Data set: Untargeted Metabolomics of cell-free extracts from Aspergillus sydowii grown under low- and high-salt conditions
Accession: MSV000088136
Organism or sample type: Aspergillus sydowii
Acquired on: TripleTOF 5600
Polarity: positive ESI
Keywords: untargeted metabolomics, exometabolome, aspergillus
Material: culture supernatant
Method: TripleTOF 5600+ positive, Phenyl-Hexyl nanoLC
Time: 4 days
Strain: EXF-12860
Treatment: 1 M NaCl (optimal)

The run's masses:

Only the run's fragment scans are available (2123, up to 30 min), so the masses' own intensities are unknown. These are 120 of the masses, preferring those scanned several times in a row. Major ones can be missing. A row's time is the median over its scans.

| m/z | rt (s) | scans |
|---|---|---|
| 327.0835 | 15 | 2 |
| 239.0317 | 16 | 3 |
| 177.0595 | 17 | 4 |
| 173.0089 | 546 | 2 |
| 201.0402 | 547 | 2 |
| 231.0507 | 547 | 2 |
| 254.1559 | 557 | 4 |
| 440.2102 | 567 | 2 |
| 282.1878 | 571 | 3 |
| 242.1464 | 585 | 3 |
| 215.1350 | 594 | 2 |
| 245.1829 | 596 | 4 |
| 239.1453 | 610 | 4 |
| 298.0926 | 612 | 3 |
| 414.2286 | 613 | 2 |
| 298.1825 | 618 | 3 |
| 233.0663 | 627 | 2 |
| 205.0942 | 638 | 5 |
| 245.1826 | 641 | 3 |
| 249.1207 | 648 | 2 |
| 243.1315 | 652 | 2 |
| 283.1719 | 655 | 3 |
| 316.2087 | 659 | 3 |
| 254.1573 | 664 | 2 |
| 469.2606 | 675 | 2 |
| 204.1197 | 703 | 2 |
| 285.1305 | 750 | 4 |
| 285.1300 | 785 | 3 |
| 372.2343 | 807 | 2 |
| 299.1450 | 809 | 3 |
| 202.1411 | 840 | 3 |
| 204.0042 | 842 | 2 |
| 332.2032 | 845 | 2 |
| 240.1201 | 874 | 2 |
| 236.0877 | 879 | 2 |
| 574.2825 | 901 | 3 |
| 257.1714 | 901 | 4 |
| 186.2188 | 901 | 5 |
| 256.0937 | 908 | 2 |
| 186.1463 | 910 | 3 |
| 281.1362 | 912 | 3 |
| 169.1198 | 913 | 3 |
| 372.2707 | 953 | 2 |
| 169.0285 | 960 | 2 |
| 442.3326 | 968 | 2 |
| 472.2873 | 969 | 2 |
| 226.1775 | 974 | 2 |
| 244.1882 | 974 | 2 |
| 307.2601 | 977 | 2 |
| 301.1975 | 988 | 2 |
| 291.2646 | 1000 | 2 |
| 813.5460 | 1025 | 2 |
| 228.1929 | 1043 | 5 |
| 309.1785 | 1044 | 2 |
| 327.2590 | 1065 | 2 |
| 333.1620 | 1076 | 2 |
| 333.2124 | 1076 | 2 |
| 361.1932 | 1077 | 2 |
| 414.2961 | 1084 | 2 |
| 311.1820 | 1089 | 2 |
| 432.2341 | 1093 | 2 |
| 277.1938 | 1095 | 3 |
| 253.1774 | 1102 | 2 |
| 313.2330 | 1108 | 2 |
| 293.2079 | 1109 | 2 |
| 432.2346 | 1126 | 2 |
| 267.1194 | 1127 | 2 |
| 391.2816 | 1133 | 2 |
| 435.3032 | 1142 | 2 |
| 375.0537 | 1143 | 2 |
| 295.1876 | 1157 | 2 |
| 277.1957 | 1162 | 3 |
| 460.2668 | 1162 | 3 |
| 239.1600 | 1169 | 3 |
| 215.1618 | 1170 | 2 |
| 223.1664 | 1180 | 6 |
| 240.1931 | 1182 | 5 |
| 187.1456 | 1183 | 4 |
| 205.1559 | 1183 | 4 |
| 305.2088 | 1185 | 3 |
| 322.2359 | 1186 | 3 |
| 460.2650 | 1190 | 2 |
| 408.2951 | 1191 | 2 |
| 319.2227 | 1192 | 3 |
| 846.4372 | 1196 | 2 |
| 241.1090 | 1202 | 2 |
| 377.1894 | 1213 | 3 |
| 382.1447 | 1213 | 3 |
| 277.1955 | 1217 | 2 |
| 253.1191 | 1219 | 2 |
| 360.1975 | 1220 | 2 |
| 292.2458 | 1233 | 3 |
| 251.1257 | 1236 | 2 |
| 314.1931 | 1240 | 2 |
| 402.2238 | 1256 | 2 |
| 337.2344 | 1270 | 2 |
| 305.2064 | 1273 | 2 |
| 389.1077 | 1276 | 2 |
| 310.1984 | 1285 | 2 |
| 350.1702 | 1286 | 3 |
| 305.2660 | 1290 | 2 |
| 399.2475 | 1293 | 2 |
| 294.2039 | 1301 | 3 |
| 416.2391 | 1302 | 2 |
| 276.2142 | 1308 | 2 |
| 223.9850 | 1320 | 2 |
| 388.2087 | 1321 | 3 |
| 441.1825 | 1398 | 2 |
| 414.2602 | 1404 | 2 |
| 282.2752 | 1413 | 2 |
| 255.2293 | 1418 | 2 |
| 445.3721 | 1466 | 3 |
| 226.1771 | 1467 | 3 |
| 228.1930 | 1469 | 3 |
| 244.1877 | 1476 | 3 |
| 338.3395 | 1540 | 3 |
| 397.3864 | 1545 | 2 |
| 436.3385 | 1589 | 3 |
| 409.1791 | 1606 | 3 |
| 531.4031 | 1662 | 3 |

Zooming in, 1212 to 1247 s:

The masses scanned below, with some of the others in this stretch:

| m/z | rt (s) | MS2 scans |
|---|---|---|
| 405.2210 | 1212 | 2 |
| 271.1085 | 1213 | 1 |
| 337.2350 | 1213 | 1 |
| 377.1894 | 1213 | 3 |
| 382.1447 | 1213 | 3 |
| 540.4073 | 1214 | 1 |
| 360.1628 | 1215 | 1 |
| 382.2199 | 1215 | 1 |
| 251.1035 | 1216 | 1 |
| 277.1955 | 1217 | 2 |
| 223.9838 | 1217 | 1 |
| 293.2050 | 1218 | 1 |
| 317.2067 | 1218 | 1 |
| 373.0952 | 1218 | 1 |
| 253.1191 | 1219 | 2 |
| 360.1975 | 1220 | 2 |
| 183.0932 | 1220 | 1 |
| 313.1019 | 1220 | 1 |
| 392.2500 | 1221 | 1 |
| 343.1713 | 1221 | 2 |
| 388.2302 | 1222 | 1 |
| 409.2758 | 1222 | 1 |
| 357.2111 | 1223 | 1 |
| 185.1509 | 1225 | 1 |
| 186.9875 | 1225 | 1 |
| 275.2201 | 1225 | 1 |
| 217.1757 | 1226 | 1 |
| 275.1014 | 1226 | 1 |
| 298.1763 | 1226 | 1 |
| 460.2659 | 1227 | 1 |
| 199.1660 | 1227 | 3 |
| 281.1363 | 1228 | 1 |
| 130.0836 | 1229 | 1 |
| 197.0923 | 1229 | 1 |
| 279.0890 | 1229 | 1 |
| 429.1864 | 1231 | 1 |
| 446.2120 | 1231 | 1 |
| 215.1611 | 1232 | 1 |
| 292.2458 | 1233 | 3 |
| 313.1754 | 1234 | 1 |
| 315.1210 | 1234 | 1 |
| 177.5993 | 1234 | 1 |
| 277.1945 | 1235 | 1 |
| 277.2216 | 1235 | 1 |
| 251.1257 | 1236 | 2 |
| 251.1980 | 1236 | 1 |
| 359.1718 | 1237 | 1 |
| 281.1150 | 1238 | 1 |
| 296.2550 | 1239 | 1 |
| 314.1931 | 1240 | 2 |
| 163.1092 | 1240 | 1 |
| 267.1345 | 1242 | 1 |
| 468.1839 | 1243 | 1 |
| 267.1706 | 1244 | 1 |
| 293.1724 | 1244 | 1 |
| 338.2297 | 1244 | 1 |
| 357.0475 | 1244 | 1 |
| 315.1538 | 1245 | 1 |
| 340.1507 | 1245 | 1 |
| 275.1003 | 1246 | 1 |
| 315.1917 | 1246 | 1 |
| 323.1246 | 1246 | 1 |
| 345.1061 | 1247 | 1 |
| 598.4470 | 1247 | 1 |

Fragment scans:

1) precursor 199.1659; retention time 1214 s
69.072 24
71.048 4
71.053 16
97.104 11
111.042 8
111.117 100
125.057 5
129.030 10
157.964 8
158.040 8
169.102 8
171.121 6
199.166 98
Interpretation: Not annotated.

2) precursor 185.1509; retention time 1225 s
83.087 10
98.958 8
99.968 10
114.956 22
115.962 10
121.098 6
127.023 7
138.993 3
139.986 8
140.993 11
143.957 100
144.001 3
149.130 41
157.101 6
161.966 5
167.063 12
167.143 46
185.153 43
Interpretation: Precursor loses 2 H2O to 149.130.

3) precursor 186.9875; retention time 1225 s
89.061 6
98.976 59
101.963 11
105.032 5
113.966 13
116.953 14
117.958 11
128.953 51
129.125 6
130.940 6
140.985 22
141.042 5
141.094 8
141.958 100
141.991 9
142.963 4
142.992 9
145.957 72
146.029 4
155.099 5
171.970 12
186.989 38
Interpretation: Likely inorganic or metal-containing ion.

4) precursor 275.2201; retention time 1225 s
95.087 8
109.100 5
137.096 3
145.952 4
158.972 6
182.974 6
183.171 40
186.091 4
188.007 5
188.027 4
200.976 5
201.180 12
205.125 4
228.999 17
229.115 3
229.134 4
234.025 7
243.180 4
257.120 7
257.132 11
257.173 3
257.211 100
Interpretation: [M+H]+ of MG 12:0, C15H30O4.
Peak formulas, by exact mass: 257.211 = C15H29O3+ (H2O lost); 109.100 = C8H13+; 95.087 = C7H11+

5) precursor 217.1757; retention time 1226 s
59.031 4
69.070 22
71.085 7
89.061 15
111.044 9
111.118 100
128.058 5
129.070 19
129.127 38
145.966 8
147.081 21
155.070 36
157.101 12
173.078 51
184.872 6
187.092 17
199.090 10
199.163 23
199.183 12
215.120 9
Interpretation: By mass alone: 111.118 C8H15+, 69.070 C5H9+.

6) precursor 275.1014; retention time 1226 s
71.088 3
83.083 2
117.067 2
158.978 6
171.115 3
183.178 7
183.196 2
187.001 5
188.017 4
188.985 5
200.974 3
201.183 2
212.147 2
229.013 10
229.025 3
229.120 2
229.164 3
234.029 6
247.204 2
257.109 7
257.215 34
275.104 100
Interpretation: Ion formula C17H16NaO2+; adduct and structure open. Another ion of the same compound would help confirm this.

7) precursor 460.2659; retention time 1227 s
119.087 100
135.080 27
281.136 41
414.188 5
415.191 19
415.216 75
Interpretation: Tentative composition C26H38NO6+.
Peak formulas, by exact mass: 415.216 = C24H31O6+ (C2H7N lost); 281.136 = C15H21O5+; 135.080 = C9H11O+; 119.087 = C9H11+

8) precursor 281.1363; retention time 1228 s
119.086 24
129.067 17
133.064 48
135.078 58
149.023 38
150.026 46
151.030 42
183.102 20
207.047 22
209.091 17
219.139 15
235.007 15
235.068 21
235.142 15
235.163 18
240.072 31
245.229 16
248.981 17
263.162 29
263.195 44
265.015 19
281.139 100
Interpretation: Precursor loses C6H10O4 to 135.078, C6H10O5 to 119.086.

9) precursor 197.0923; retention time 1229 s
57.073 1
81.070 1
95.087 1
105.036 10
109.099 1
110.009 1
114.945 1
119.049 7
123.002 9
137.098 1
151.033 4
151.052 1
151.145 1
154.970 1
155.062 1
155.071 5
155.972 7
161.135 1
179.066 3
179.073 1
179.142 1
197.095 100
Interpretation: Precursor loses C2H6O to 151.052. By mass alone: 95.087 C7H11+.

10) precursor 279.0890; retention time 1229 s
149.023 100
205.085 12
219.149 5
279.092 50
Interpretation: Ranked ion formulas (unconfirmed): C14H16ClN2O2+ 0.27; C14H15O6+ 0.11.

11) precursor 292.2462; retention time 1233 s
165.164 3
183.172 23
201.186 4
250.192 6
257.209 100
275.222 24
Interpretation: Likely the lipid MG 12:0 (C15H30O4, [M+NH4]+).
Peak formulas, by exact mass: 275.222 = C15H31O4+ (NH3 lost); 257.209 = C15H29O3+ (H2O + NH3 lost); 183.172 = C12H23O+

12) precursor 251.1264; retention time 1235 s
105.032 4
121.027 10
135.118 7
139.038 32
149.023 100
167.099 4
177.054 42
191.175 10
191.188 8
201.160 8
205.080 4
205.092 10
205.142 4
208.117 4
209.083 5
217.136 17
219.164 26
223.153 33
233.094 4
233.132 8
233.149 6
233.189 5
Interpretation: Likely formula C14H18O4 ([M+H]+, ion C14H19O4+). Likely class: Benzene and substituted derivatives.
Peak formulas, by exact mass: 209.083 = C11H13O4+ (C3H6 lost); 177.054 = C10H9O3+ (C4H10O lost); 149.023 = C8H5O3+; 139.038 = C7H7O3+; 135.118 = C10H15+; 121.027 = C7H5O2+

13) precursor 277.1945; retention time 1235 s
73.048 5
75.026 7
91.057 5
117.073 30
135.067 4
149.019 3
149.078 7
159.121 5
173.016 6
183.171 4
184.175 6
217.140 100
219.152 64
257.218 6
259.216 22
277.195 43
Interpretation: Ranked ion formulas (unconfirmed): C13H29N2O2S+ 0.29.

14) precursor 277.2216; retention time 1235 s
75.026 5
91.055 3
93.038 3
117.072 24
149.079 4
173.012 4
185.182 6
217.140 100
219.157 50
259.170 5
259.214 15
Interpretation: Ranked ion formulas (unconfirmed): C12H29N4O3+ 0.38. Precursor loses H2O to 259.214.

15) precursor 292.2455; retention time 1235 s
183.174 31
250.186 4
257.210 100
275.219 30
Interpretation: Likely the lipid MG 12:0 (C15H30O4, [M+NH4]+).
Peak formulas, by exact mass: 275.219 = C15H31O4+ (NH3 lost); 257.210 = C15H29O3+ (H2O + NH3 lost); 183.174 = C12H23O+

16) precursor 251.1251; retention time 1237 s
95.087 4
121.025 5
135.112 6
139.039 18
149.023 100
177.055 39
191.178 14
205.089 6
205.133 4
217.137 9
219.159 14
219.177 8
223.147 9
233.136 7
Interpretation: Likely formula C14H18O4 ([M+H]+, ion C14H19O4+). Likely class: Benzene and substituted derivatives. This scan alone may not settle the call.
Peak formulas, by exact mass: 177.055 = C10H9O3+ (C4H10O lost); 149.023 = C8H5O3+; 139.039 = C7H7O3+; 95.087 = C7H11+

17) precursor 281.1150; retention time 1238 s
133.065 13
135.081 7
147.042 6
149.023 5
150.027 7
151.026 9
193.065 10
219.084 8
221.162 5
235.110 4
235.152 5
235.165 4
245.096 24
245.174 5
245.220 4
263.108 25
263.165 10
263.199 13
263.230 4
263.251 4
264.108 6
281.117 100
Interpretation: Ranked ion formulas (unconfirmed): C10H21N2O5S+ 0.23. Precursor loses 2 H2O to 245.096, CH2O2 to 235.110.

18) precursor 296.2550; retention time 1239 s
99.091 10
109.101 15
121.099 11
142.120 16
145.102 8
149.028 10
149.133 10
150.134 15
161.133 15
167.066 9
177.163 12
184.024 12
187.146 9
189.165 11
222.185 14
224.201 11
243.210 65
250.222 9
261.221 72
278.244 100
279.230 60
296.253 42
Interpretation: Ion formula C18H34NO2+; adduct and structure open. This scan alone may not settle the call.
Peak formulas, by exact mass: 279.230 = C18H31O2+ (NH3 lost); 261.221 = C18H29O+ (H2O + NH3 lost); 243.210 = C18H27+ (2 H2O + NH3 lost); 224.201 = C14H26NO+ (C4H8O lost); 222.185 = C14H24NO+ (C4H10O lost); 177.163 = C13H21+; 161.133 = C12H17+; 149.133 = C11H17+; 145.102 = C11H13+; 121.099 = C9H13+; 109.101 = C8H13+

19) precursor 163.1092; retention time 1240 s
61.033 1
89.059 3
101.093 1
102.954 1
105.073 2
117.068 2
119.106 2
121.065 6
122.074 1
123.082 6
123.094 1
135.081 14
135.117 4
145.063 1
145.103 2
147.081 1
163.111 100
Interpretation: Ion formula C11H15O+; adduct and structure open.
Peak formulas, by exact mass: 163.111 = C11H15O+ precursor; 147.081 = C10H11O+ (CH4 lost); 135.117 = C10H15+ (CO lost); 135.081 = C9H11O+ (C2H4 lost); 123.082 = C8H11O+ (C3H4 lost); 121.065 = C8H9O+ (C3H6 lost); 117.068 = C9H9+ (C2H6O lost)

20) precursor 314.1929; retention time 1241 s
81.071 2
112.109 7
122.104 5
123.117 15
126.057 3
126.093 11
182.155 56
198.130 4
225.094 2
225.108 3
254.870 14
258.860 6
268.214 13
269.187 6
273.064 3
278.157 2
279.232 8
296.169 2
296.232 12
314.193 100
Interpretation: By mass alone: 126.093 C7H12NO+, 126.057 C6H8NO2+.

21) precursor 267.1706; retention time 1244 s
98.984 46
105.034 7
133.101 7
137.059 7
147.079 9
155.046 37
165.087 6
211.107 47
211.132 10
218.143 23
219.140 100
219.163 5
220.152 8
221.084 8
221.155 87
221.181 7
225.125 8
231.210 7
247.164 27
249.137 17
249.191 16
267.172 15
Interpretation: Likely formula C12H27O4P ([M+H]+, ion C12H28O4P+). Some main peaks are unassigned, so the spectrum may be mixed.

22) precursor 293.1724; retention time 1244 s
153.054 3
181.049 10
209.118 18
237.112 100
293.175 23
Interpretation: Likely formula C17H24O4 ([M+H]+, ion C17H25O4+). This scan alone may not settle the call.
Peak formulas, by exact mass: 293.175 = C17H25O4+ precursor; 237.112 = C13H17O4+ (C4H8 lost); 209.118 = C12H17O3+ (C5H8O lost); 181.049 = C9H9O4+

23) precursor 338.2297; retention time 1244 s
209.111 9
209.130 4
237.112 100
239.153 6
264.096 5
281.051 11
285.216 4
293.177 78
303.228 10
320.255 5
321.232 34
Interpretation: Ranked ion formulas (unconfirmed): C19H32NO4+ 0.14.

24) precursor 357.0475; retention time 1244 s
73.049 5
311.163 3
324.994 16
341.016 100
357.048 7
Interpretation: Likely siloxane background ion.

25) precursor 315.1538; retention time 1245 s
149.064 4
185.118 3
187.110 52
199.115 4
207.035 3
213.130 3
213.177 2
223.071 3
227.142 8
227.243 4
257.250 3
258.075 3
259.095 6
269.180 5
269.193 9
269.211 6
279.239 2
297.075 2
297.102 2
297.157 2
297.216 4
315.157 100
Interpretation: Comes out with scan 22, and together they fit one molecule, C17H24O4, as [M+H]+ there and [M+Na]+ here. The ion is then C17H24NaO4+.
Peak formulas, by exact mass: 315.157 = C17H24NaO4+ precursor; 259.095 = C13H16NaO4+ (C4H8 lost); 185.118 = C10H17O3+

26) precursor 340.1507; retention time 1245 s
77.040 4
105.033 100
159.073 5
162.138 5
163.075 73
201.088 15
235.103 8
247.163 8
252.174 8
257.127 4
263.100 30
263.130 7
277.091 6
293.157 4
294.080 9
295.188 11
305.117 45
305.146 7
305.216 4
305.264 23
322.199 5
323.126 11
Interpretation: Ranked ion formulas (unconfirmed): C13H27NO7P+ 0.42. Precursor loses NH3 to 323.126.

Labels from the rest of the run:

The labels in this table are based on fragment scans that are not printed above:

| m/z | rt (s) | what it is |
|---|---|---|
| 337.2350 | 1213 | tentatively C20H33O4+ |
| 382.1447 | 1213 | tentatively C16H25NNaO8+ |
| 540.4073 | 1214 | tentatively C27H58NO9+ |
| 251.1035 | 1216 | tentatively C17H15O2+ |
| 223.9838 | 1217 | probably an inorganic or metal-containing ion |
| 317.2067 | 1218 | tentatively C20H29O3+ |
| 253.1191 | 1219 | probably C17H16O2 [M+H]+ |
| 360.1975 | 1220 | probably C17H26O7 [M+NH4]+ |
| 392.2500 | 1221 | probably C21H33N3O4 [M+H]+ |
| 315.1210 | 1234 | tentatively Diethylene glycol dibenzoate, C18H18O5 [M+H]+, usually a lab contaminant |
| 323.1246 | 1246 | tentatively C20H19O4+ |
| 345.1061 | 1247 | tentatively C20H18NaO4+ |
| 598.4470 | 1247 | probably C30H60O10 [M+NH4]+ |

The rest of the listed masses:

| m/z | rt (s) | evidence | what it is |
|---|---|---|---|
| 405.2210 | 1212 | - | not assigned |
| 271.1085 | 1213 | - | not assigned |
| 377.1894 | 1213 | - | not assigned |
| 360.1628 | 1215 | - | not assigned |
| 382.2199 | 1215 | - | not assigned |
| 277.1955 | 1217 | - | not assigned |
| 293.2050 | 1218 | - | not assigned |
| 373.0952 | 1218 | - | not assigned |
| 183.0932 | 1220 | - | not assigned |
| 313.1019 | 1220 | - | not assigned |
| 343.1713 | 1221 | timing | probably [M+H]+ of the molecule that gives 360.1975 (C17H26O7) |
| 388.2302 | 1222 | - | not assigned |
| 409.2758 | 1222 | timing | probably [M+NH4]+ of the molecule that gives 392.2500 (C21H33N3O4) |
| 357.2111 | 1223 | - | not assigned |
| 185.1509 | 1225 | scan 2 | not assigned |
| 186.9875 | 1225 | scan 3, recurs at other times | probably an inorganic or metal-containing ion (perhaps background, or a peak's tail) |
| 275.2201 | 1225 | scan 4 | MG 12:0, C15H30O4 [M+H]+ |
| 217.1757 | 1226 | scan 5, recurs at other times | not assigned (perhaps background, or a peak's tail) |
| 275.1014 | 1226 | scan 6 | probably C17H16NaO2+ |
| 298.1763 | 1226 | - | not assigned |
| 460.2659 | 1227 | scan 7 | tentatively C26H38NO6+ |
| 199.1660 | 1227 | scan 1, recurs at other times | not assigned (perhaps background, or a peak's tail) |
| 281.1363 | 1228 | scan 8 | not assigned |
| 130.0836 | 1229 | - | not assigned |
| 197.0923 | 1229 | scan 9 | not assigned |
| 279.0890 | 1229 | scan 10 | not assigned |
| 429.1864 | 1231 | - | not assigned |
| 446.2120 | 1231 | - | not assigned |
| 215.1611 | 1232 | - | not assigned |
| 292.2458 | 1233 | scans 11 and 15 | likely MG 12:0, C15H30O4 [M+NH4]+ |
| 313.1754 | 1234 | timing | probably [M+K]+ of the molecule that gives 292.2458 (likely MG 12:0) |
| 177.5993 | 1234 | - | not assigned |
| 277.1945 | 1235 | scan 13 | not assigned |
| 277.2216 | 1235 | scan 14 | not assigned |
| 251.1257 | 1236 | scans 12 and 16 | probably C14H18O4 [M+H]+ |
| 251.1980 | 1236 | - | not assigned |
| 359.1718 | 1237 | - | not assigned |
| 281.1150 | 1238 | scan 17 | not assigned |
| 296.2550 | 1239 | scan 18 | probably C18H34NO2+ |
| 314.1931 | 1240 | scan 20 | not assigned |
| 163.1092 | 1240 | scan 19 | C11H15O+ |
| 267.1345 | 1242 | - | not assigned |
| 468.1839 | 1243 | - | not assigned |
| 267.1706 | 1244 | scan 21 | probably C12H27O4P [M+H]+ (the spectrum may be mixed) |
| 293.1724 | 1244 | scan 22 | probably C17H24O4 [M+H]+ |
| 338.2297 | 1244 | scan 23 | not assigned |
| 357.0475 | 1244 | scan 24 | probably a siloxane background ion |
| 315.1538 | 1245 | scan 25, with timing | probably [M+Na]+ of the molecule that gives 293.1724 (C17H24O4) |
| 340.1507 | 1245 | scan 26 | not assigned |
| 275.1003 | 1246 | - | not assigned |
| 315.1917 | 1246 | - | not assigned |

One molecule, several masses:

- At 1220 s, 2 masses probably come from one molecule, C17H26O7: 360.1975 [M+NH4]+ and 343.1713 [M+H]+.
- At 1221 s, 2 masses probably come from one molecule, C21H33N3O4: 392.2500 [M+H]+ and 409.2758 [M+NH4]+.
- At 1233 s, 2 masses probably come from one molecule, likely MG 12:0 (C15H30O4): 292.2458 [M+NH4]+ and 313.1754 [M+K]+.
- At 1244 s, 2 masses probably come from one molecule, C17H24O4: 293.1724 [M+H]+ and 315.1538 [M+Na]+.